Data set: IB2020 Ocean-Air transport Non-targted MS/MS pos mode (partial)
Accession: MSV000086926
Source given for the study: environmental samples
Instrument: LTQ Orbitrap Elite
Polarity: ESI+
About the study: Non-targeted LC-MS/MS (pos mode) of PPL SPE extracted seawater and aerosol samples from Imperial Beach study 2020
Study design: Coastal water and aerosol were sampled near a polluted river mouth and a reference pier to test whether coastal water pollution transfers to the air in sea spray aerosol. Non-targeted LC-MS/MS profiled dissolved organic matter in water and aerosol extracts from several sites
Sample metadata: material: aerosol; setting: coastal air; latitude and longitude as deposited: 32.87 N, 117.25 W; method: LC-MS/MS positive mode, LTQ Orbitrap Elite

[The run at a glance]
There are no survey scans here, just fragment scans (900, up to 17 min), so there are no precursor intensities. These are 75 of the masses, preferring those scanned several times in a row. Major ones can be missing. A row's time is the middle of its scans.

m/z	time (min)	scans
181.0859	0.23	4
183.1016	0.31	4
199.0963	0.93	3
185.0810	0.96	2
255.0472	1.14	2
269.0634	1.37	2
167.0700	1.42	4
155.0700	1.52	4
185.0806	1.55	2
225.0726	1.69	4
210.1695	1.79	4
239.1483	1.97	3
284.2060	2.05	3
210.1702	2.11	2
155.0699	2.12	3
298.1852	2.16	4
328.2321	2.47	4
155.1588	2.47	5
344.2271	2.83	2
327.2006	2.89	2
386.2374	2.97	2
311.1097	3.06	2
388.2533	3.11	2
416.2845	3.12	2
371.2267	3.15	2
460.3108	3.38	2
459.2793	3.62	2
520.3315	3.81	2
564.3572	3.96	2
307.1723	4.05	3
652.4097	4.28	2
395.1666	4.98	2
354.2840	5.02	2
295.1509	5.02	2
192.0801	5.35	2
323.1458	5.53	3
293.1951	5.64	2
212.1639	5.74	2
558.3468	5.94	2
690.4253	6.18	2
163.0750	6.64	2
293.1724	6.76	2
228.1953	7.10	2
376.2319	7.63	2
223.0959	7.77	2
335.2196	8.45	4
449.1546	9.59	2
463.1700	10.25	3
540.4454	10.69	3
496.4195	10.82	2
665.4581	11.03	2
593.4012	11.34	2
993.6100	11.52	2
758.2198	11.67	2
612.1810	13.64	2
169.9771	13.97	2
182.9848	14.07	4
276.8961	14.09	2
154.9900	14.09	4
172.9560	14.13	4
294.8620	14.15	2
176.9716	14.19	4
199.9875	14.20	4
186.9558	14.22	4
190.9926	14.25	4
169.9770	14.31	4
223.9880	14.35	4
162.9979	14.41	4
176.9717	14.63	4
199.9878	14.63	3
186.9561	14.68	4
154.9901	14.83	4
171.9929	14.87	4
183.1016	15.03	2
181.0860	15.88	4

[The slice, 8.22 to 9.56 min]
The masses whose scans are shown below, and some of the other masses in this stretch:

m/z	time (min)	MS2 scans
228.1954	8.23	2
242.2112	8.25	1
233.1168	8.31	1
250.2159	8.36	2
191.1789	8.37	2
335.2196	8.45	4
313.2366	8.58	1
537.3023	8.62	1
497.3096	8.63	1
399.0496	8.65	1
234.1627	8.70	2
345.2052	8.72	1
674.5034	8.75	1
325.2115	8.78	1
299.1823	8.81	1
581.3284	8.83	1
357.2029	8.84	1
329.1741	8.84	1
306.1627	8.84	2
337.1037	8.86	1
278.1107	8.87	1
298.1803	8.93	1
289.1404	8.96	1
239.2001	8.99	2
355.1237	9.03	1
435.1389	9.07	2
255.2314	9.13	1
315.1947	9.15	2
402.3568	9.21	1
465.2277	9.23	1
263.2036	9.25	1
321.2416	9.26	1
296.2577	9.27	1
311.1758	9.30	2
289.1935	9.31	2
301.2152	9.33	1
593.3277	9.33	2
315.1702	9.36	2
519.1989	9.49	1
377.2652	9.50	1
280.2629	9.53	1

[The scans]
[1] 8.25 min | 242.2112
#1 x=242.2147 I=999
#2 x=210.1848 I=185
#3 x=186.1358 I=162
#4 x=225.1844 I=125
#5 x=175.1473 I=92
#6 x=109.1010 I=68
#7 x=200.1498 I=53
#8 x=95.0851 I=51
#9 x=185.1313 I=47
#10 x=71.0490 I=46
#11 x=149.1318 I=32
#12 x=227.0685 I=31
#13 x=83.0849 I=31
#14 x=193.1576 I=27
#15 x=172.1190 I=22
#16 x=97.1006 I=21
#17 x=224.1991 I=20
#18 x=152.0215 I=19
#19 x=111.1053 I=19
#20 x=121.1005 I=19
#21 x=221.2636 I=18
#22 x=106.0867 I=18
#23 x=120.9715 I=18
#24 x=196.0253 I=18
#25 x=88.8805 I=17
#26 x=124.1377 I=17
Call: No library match. No confident formula. Precursor loses NH3 to 225.1844, CH4O to 210.1848. By mass alone: 109.1010 C8H13+, 97.1006 C7H13+, 95.0851 C7H11+, 83.0849 C6H11+, 71.0490 C4H7O+.

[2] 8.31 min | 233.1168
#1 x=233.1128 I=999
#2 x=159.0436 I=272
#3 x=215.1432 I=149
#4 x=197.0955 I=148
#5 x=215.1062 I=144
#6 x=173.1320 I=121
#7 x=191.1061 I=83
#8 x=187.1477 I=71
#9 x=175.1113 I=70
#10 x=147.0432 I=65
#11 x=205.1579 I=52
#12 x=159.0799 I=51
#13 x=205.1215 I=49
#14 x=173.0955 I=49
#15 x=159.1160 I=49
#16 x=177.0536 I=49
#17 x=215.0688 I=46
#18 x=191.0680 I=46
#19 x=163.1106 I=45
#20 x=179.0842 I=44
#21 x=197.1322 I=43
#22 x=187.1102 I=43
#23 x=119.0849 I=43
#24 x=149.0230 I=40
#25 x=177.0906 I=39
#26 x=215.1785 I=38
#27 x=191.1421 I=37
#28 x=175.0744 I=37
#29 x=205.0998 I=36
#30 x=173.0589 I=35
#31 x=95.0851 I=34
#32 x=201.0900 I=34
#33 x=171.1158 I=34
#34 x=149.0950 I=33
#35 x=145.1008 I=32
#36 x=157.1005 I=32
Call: Likely formula C14H16O3 ([M+H]+, ion C14H17O3+). Confidence 0.78.
Annotated peaks:
95.0851 C7H11+
119.0849 C9H11+
145.1008 C11H13+ (loss of C3H4O3)
147.0432 C9H7O2+ (loss of C5H10O)
149.0230 C8H5O3+ (loss of C6H12)
149.0950 C10H13O+ (loss of C4H4O2)
157.1005 C12H13+ (loss of C2H4O3)
159.0436 C10H7O2+ (loss of C4H10O)
159.0799 C11H11O+ (loss of C3H6O2)
159.1160 C12H15+ (loss of C2H2O3)
163.1106 C11H15O+ (loss of C3H2O2)
171.1158 C13H15+ (loss of CH2O3)
173.0589 C11H9O2+ (loss of C3H8O)
173.0955 C12H13O+ (loss of C2H4O2)
175.0744 C11H11O2+ (loss of C3H6O)
175.1113 C12H15O+ (loss of C2H2O2)
177.0536 C10H9O3+ (loss of C4H8)
177.0906 C11H13O2+ (loss of C3H4O)
179.0842 C14H11+ (loss of 3 H2O)
187.1102 C13H15O+ (loss of CH2O2)
191.1061 C12H15O2+ (loss of C2H2O)
197.0955 C14H13O+ (loss of 2 H2O)
201.0900 C13H13O2+ (loss of CH4O)
205.1215 C13H17O2+ (loss of CO)
215.1062 C14H15O2+ (loss of H2O)

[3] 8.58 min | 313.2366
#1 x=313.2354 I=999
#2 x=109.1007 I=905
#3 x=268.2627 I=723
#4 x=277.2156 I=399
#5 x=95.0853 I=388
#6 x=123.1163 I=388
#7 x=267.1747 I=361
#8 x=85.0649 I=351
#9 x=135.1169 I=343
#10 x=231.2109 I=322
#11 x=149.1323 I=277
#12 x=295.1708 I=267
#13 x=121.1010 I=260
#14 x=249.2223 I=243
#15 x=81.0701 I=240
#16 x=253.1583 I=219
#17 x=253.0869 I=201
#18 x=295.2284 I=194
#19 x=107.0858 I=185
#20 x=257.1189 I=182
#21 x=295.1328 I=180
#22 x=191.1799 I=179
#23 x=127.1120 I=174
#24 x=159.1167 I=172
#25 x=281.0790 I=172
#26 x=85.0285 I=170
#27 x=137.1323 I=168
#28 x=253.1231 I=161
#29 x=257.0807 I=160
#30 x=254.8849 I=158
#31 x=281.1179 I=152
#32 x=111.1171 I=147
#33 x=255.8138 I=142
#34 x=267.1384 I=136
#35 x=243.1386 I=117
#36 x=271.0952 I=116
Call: Ion formula probably C18H33O4+. Confidence 0.88.
Annotated peaks:
81.0701 C6H9+
85.0285 C4H5O2+
85.0649 C5H9O+
95.0853 C7H11+
107.0858 C8H11+
109.1007 C8H13+
111.1171 C8H15+
121.1010 C9H13+
123.1163 C9H15+
127.1120 C8H15O+
135.1169 C10H15+
137.1323 C10H17+
149.1323 C11H17+
159.1167 C12H15+
277.2156 C18H29O2+ (loss of 2 H2O)
313.2354 C18H33O4+ (precursor)

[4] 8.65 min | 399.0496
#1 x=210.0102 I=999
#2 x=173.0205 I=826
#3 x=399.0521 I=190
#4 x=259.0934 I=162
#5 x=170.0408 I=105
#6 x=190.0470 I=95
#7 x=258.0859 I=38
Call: [M+H]+ of C16H11ClF6N2O, probably Fluopyram, O=C(NCCc1ncc(C(F)(F)F)cc1Cl)c1ccccc1C(F)(F)F. What was isolated is the M+2 isotope of that ion. Confidence 0.77.

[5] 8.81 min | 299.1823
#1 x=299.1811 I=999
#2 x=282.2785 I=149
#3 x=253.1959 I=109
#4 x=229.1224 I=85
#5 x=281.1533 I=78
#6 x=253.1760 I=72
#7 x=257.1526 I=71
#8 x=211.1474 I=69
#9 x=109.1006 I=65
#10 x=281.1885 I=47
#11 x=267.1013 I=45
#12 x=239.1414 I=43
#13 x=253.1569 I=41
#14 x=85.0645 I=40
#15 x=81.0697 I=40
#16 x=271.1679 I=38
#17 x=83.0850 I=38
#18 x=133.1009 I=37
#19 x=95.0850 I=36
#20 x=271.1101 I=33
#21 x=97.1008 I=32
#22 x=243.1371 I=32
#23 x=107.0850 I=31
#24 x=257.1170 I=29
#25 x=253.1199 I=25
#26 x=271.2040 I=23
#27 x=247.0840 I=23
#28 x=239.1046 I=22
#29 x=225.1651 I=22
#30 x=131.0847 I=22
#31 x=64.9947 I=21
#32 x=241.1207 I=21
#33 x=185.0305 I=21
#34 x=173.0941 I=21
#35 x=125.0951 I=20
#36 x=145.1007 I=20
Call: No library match. No confident formula. Precursor loses CH2O2 to 253.1760. By mass alone: 145.1007 C11H13+, 133.1009 C10H13+, 131.0847 C10H11+, 109.1006 C8H13+, 107.0850 C8H11+, 97.1008 C7H13+, 95.0850 C7H11+, 85.0645 C5H9O+, 83.0850 C6H11+, 81.0697 C6H9+.

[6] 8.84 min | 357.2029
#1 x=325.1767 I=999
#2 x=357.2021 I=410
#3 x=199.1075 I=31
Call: Ion formula probably C20H30NaO4+. Confidence 0.87.
Annotated peaks:
325.1767 C19H26NaO3+ (loss of CH4O)
357.2021 C20H30NaO4+ (precursor)
Ranked candidates for C20H30O4 [M+Na]+:
COC1CC(C)C=C2C=CC(C)C(CCC3CC(O)CC(=O)O3)C21, p=20%
something else, p=80%

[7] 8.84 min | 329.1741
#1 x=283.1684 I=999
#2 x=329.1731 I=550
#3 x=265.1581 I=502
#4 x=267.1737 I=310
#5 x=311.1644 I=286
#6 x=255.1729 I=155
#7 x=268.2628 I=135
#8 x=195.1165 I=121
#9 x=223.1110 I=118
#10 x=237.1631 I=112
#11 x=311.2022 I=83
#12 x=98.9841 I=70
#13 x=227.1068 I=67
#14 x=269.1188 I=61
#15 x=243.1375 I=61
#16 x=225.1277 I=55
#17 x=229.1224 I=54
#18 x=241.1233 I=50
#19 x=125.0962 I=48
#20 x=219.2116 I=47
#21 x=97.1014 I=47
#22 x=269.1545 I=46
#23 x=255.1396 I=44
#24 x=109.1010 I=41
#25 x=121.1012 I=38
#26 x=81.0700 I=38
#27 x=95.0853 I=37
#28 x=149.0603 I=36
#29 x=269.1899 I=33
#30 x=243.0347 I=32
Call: Likely formula C20H24O4 ([M+H]+, ion C20H25O4+). Confidence 0.80.
Annotated peaks:
97.1014 C7H13+
109.1010 C8H13+
125.0962 C8H13O+
195.1165 C15H15+
223.1110 C16H15O+
227.1068 C15H15O2+
229.1224 C15H17O2+
237.1631 C18H21+ (loss of C2H4O4)
243.1375 C16H19O2+ (loss of C4H6O2)
255.1729 C18H23O+ (loss of C2H2O3)
265.1581 C19H21O+ (loss of CH2O2 + H2O)
267.1737 C19H23O+ (loss of CH2O3)
283.1684 C19H23O2+ (loss of CH2O2)
329.1731 C20H25O4+ (precursor)

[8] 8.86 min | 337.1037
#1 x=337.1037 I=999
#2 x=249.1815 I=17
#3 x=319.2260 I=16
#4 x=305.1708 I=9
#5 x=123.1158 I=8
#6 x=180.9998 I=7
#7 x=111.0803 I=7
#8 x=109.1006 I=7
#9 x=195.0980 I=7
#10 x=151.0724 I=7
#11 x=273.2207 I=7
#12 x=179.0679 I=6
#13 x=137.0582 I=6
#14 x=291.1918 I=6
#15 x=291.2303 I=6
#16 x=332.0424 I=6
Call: Ion formula probably C18H18NaO5+. This scan alone may not settle the call.

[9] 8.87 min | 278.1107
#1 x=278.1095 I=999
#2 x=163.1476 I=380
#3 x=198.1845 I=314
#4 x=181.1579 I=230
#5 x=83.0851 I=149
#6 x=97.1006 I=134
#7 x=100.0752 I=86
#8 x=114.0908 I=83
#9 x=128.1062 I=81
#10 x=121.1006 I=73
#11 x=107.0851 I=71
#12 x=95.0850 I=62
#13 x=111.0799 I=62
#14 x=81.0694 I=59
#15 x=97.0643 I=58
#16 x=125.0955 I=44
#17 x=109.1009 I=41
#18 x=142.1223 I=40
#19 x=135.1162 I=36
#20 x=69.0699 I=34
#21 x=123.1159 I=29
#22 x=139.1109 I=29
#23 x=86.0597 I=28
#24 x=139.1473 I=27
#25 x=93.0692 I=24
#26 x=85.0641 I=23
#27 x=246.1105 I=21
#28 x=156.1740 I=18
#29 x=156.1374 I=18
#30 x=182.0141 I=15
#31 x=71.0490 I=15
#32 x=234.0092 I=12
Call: Ion formula probably C12H25BrNO+. Confidence 0.70.
Annotated peaks:
69.0699 C5H9+
81.0694 C6H9+
83.0851 C6H11+
85.0641 C5H9O+
86.0597 C4H8NO+
93.0692 C7H9+
95.0850 C7H11+
97.0643 C6H9O+
97.1006 C7H13+
100.0752 C5H10NO+
107.0851 C8H11+
109.1009 C8H13+
111.0799 C7H11O+
114.0908 C6H12NO+
121.1006 C9H13+
123.1159 C9H15+
125.0955 C8H13O+
128.1062 C7H14NO+
135.1162 C10H15+
139.1109 C9H15O+
139.1473 C10H19+
142.1223 C8H16NO+
156.1374 C9H18NO+
156.1740 C10H22N+
198.1845 C12H24NO+ (loss of HBr)
278.1095 C12H25BrNO+ (precursor)
Ranked candidates for C12H24BrNO [M+H]+:
12-bromododecanamide, NC(=O)CCCCCCCCCCCBr, p=37%
something else, p=63%

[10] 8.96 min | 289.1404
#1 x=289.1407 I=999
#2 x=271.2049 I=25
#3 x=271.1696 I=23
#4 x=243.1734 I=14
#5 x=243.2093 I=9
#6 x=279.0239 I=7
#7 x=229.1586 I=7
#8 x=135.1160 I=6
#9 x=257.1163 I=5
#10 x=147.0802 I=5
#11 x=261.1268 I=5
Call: Ion formula probably C15H22NaO4+. Possibly formed in the source.

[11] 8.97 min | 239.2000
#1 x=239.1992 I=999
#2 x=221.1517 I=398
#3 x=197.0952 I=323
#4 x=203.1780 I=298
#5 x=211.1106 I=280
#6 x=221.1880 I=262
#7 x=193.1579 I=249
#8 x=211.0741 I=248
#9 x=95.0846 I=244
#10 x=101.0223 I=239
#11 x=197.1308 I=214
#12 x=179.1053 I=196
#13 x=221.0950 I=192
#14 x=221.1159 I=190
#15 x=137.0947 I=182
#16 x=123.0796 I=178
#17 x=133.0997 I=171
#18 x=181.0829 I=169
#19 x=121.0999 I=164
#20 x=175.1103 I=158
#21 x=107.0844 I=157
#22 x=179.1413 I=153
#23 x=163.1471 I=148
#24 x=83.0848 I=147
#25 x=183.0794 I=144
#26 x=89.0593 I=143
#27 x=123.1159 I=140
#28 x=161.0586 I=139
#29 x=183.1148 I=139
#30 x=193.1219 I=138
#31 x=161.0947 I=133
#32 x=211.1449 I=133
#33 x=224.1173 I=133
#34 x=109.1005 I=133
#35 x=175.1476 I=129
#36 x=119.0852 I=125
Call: Likely formula C15H26O2 ([M+H]+, ion C15H27O2+).

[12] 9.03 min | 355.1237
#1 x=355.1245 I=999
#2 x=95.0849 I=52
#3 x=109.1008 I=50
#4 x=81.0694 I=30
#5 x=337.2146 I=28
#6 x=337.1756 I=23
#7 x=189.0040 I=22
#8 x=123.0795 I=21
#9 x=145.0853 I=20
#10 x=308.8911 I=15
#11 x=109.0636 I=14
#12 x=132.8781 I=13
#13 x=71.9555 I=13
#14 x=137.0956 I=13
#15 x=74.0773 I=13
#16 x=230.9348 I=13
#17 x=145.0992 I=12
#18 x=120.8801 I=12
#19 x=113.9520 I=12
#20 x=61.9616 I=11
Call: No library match. Formula candidates: C14H19N4O7+, score 0.13. By mass alone: 145.0853 C7H13O3+, 137.0956 C9H13O+, 123.0795 C8H11O+, 109.1008 C8H13+, 95.0849 C7H11+, 81.0694 C6H9+.

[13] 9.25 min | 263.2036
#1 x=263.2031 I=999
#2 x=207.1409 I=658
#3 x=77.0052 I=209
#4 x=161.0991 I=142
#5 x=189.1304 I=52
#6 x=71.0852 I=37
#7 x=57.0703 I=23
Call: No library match. Formula candidates: C14H31O2S+, score 0.24. Precursor loses C4H8 to 207.1409. By mass alone: 71.0852 C5H11+.

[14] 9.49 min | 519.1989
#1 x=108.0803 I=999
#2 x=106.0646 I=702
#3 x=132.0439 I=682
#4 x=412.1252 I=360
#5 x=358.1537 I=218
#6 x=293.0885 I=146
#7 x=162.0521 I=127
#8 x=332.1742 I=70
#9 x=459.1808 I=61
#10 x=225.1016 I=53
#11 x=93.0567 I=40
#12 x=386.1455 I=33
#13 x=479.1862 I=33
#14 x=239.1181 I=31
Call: Likely formula C29H25F3N4O2 ([M+H]+, ion C29H26F3N4O2+). Confidence 0.86. Likely class: Benzene and substituted derivatives.
Annotated peaks:
106.0646 C7H8N+
108.0803 C7H10N+
132.0439 C8H6NO+
162.0521 C7H7F3N+
293.0885 C15H12F3N2O+
332.1742 C21H22N3O+
358.1537 C22H20N3O2+

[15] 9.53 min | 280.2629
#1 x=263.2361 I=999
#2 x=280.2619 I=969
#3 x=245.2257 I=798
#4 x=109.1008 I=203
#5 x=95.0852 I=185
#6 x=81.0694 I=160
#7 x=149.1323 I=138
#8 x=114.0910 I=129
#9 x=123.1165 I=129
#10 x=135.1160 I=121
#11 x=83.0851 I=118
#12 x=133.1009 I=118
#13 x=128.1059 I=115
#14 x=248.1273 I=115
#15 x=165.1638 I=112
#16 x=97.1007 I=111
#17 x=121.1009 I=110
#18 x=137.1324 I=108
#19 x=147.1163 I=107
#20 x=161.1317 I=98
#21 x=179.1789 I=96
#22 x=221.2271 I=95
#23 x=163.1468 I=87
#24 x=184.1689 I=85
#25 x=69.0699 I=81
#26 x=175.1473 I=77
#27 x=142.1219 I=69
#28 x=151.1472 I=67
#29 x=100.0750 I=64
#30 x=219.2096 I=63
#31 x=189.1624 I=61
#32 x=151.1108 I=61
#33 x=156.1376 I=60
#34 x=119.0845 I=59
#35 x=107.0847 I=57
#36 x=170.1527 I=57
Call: Likely the lipid FA 18:2 amide (C18H33NO, [M+H]+). Confidence 0.73.
Annotated peaks:
69.0699 C5H9+
81.0694 C6H9+
83.0851 C6H11+
95.0852 C7H11+
97.1007 C7H13+
100.0750 C5H10NO+
107.0847 C8H11+
109.1008 C8H13+
114.0910 C6H12NO+
119.0845 C9H11+
121.1009 C9H13+
123.1165 C9H15+
128.1059 C7H14NO+
133.1009 C10H13+
135.1160 C10H15+
137.1324 C10H17+
142.1219 C8H16NO+
147.1163 C11H15+
149.1323 C11H17+
151.1108 C10H15O+
151.1472 C11H19+
156.1376 C9H18NO+
163.1468 C12H19+
165.1638 C12H21+
170.1527 C10H20NO+
179.1789 C13H23+
184.1689 C11H22NO+ (loss of C7H12)
219.2096 C16H27+ (loss of C2H7NO)
245.2257 C18H29+ (loss of H2O + NH3)
263.2361 C18H31O+ (loss of NH3)
280.2619 C18H34NO+ (precursor)

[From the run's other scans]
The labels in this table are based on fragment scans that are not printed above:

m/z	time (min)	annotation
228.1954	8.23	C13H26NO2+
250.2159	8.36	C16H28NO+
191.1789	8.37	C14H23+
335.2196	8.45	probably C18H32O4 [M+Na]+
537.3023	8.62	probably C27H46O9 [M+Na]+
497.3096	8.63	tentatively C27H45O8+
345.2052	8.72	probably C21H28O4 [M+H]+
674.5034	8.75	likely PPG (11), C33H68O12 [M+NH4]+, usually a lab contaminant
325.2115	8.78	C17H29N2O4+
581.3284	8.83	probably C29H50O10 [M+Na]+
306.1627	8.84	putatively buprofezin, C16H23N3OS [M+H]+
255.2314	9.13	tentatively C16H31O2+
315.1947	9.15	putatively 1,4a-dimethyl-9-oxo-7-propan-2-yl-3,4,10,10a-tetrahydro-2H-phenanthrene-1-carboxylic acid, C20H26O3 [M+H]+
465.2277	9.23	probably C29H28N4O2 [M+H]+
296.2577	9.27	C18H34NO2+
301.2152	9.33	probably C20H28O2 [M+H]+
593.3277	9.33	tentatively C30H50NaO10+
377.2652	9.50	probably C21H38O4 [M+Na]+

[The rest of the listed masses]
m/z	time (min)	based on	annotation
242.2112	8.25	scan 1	unknown
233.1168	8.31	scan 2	probably C14H16O3 [M+H]+
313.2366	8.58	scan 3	tentatively C18H33O4+
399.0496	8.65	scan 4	perhaps an isotope peak of C16H12ClF6N2O+
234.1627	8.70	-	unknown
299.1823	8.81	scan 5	unknown
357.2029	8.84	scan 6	tentatively C20H30NaO4+
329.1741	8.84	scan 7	probably C20H24O4 [M+H]+
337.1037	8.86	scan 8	tentatively C18H18NaO5+
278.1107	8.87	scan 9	tentatively C12H25BrNO+
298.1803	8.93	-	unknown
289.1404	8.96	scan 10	tentatively C15H22NaO4+
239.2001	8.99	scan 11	probably C15H26O2 [M+H]+
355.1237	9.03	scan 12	unknown
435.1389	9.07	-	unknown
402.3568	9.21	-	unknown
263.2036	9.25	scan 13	unknown
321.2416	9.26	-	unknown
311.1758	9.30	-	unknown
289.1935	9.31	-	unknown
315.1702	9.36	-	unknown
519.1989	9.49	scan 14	probably C29H25F3N4O2 [M+H]+
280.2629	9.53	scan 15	likely FA 18:2 amide, C18H33NO [M+H]+